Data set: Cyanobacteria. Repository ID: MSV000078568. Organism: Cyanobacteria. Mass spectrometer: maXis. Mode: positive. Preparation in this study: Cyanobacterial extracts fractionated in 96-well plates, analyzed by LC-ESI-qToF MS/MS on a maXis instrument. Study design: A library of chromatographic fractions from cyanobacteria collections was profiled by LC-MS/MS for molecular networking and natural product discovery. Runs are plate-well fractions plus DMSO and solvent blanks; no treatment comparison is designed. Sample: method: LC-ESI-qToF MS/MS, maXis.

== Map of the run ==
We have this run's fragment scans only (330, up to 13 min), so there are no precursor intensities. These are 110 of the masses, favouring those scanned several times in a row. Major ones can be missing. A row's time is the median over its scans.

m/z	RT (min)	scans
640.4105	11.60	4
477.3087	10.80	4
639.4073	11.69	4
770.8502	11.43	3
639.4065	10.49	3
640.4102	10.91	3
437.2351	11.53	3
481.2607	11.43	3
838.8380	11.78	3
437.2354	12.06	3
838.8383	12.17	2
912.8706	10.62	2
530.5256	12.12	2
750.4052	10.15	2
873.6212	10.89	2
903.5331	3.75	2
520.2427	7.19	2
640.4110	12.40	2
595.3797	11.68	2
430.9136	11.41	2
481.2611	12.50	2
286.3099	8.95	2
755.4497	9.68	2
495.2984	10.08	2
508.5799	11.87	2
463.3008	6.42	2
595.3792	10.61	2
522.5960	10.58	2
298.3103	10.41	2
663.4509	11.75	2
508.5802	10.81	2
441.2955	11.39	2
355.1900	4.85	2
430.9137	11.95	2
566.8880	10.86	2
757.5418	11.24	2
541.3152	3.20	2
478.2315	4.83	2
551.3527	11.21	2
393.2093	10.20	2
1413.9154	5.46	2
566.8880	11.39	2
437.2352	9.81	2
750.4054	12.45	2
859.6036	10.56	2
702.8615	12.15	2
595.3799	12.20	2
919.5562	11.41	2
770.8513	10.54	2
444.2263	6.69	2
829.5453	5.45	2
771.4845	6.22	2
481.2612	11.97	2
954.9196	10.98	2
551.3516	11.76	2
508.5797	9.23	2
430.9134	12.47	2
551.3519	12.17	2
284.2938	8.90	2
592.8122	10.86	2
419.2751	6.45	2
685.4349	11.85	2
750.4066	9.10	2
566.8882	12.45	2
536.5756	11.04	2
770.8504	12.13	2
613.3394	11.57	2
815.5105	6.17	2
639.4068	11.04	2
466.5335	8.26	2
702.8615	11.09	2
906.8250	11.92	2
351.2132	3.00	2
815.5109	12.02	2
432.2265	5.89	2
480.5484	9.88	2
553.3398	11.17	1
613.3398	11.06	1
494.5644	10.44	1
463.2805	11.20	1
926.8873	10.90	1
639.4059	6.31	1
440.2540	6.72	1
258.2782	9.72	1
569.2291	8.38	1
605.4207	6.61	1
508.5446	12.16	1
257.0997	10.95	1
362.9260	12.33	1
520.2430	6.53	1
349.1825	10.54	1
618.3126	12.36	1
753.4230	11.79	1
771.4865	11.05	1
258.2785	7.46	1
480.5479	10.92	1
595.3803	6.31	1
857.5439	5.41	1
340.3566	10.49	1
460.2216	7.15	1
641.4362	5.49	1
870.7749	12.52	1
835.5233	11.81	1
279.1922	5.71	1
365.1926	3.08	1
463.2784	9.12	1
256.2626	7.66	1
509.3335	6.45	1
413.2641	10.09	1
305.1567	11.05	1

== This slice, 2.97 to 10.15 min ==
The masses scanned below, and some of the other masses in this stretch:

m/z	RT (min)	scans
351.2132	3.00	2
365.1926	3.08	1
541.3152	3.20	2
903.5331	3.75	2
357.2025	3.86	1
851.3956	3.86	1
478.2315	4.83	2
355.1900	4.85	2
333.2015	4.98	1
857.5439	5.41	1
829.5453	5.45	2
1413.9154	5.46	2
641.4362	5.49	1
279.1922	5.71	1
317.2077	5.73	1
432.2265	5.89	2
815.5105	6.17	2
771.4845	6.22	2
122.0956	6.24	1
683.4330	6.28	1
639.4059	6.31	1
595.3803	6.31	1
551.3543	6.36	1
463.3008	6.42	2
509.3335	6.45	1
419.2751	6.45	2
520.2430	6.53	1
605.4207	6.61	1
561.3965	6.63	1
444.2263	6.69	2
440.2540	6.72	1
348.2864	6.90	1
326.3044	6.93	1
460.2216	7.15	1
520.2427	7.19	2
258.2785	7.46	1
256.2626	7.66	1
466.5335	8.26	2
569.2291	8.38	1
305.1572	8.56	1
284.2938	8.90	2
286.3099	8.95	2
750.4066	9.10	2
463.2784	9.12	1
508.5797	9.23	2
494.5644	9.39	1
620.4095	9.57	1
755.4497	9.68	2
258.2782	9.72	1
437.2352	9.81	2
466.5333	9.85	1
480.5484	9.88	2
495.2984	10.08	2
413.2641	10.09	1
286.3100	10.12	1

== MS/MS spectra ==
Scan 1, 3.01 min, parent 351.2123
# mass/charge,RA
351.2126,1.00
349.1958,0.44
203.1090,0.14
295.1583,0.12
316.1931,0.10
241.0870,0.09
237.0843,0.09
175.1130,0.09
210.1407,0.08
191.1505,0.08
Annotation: Ion formula probably C18H32NaO5+. Another ion of the same compound would help confirm this.

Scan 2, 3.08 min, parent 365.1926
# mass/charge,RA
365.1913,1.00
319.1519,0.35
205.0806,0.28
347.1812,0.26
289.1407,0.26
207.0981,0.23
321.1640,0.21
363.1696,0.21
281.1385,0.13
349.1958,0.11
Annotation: Ion formula probably C18H30NaO6+. This scan alone may not settle the call.
Annotated peaks:
- 207.0981 = C10H16NaO3+
- 319.1519 = C16H24NaO5+ (C2H6O lost)
- 321.1640 = C16H26NaO5+ (C2H4O lost)
- 347.1812 = C18H28NaO5+ (H2O lost)
- 365.1913 = C18H30NaO6+ (precursor)

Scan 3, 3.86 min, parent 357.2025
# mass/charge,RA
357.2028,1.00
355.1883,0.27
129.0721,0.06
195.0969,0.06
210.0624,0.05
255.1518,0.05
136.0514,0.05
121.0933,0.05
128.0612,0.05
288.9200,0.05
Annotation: Ion formula probably C20H30NaO4+. This scan alone may not settle the call.

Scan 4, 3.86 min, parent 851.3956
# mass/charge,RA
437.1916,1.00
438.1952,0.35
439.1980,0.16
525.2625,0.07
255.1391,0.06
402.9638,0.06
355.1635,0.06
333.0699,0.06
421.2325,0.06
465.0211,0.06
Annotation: Ion formula probably C48H60NaO12+. This scan alone may not settle the call.
Annotated peaks:
- 255.1391 = C17H19O2+

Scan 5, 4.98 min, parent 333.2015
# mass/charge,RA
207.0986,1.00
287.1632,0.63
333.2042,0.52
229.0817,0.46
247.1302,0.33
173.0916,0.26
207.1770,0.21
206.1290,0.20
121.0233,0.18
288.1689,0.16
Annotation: Ion formula probably C18H30NaO4+. This scan alone may not settle the call.
Annotated peaks:
- 173.0916 = C10H14NaO+
- 207.0986 = C10H16NaO3+
- 287.1632 = C16H24NaO3+ (C2H6O lost)
- 333.2042 = C18H30NaO4+ (precursor)

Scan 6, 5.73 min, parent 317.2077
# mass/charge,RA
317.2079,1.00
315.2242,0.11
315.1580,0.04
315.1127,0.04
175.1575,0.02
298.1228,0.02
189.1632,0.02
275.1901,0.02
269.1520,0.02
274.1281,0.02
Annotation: The ion is C18H30NaO3+. Another ion of the same compound would help confirm this.

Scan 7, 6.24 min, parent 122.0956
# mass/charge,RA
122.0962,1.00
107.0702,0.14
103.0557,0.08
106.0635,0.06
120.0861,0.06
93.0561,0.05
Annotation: C8H12N+; most likely C8H11N as [M+H]+. No structure assigned.

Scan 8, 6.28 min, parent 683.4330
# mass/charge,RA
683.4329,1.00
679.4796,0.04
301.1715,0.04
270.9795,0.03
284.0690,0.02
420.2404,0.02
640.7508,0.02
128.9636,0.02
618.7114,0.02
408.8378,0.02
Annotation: Ion formula probably C35H64NaO11+. Another ion of the same compound would help confirm this.

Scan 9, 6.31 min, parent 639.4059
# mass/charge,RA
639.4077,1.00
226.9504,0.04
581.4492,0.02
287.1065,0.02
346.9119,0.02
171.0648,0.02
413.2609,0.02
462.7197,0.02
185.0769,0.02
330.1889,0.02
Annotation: Ion formula probably C33H60NaO10+. Another ion of the same compound would help confirm this.

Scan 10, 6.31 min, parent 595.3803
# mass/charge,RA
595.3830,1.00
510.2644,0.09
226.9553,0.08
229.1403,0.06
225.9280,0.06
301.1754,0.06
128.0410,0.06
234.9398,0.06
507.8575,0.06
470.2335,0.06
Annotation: Ion formula probably C31H56NaO9+. Another ion of the same compound would help confirm this.

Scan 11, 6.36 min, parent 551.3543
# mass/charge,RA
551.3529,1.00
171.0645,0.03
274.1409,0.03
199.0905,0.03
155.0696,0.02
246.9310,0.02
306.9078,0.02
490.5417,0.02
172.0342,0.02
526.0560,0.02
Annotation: Ion formula probably C29H52NaO8+. Another ion of the same compound would help confirm this.

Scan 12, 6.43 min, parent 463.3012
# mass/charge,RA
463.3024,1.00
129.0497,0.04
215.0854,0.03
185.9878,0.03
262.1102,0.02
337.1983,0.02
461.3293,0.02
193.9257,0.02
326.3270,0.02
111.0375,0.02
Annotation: Ion formula probably C25H44NaO6+. Another ion of the same compound would help confirm this.

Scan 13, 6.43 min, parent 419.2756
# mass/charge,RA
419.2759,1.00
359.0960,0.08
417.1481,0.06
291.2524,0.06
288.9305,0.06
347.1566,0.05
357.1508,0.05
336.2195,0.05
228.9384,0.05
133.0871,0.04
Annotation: The ion is C23H40NaO5+. Another ion of the same compound would help confirm this.

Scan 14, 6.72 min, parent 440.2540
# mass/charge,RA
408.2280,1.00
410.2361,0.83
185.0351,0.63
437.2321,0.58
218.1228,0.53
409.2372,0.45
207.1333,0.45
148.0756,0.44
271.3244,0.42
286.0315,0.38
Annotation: Ion formula probably C22H40ClNNaO4+. Another ion of the same compound would help confirm this.

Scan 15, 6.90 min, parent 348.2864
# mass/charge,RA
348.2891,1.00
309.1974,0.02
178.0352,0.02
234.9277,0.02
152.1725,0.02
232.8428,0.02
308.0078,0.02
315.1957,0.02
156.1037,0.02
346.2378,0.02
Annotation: Ion formula probably C20H39NNaO2+. Another ion of the same compound would help confirm this.

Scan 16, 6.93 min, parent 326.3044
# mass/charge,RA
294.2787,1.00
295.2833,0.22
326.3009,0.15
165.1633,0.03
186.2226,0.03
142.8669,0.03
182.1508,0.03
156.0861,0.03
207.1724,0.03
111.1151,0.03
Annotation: C20H40NO2+; most likely C20H39NO2 as [M+H]+. No structure assigned.
Annotated peaks:
- 294.2787 = C19H36NO+ (CH4O lost)

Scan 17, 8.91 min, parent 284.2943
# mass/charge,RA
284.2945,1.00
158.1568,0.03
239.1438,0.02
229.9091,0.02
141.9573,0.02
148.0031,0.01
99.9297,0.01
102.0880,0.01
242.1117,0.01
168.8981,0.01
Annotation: Ion formula probably C18H38NO+. This scan alone may not settle the call.

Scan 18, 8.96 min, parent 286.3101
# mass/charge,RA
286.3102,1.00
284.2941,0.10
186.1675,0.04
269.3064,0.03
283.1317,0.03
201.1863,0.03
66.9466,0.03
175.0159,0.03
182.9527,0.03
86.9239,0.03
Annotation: Ion formula probably C18H40NO+. This scan alone may not settle the call.

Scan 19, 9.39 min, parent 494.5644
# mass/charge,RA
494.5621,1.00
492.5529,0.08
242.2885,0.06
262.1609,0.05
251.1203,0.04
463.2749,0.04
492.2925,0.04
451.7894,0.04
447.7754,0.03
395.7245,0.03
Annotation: Ion formula probably C34H72N+.

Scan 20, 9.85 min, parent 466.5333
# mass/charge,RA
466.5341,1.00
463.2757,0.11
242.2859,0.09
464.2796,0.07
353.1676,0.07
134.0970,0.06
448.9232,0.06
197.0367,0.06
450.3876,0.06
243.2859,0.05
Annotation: Ion formula probably C32H68N+. This scan alone may not settle the call.

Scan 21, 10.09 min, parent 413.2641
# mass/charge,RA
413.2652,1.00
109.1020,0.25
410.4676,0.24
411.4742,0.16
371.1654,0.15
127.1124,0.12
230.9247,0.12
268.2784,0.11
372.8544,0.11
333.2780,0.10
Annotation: Ion formula probably C24H38NaO4+. This scan alone may not settle the call.

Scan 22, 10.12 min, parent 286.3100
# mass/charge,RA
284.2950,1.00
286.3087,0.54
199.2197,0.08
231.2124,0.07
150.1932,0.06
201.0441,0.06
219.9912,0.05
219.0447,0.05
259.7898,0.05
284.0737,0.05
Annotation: The ion is C18H40NO+. This scan alone may not settle the call.

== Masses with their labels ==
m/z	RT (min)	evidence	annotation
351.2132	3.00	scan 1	tentatively C18H32NaO5+
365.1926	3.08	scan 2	tentatively C18H30NaO6+
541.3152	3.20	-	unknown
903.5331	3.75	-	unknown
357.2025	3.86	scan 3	tentatively C20H30NaO4+
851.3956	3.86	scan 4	tentatively C48H60NaO12+
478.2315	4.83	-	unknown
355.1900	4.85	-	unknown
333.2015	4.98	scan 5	tentatively C18H30NaO4+
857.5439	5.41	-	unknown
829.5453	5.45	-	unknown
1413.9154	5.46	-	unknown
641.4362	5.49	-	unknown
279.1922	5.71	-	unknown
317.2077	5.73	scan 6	probably C18H30NaO3+
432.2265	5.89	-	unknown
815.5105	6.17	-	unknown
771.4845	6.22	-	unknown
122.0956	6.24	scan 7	probably C8H11N [M+H]+
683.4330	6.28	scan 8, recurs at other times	tentatively C35H64NaO11+ (perhaps background, or a peak's tail)
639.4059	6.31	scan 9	tentatively C33H60NaO10+
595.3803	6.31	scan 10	tentatively C31H56NaO9+
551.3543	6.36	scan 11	tentatively C29H52NaO8+
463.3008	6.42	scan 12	tentatively C25H44NaO6+
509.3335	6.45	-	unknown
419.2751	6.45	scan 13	probably C23H40NaO5+
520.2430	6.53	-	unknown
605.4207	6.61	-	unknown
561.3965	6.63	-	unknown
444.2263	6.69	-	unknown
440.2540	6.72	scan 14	tentatively C22H40ClNNaO4+
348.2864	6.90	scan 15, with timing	probably [M+Na]+ of the molecule that gives 326.3044 (C20H39NO2)
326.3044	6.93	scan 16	probably C20H39NO2 [M+H]+
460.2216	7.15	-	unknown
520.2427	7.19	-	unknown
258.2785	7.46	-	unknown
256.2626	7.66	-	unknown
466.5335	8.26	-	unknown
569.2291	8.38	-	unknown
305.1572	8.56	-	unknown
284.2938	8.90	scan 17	tentatively C18H38NO+
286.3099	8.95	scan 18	tentatively C18H40NO+
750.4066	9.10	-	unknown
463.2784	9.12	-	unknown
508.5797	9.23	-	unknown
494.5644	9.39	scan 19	tentatively C34H72N+
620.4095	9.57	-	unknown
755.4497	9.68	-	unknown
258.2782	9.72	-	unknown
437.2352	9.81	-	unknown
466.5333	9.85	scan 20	tentatively C32H68N+
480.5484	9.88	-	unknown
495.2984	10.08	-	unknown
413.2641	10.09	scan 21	tentatively C24H38NaO4+
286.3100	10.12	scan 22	probably C18H40NO+

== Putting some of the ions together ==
- At 6.93 min, 2 masses probably come from one molecule, C20H39NO2: 326.3044 [M+H]+ and 348.2864 [M+Na]+.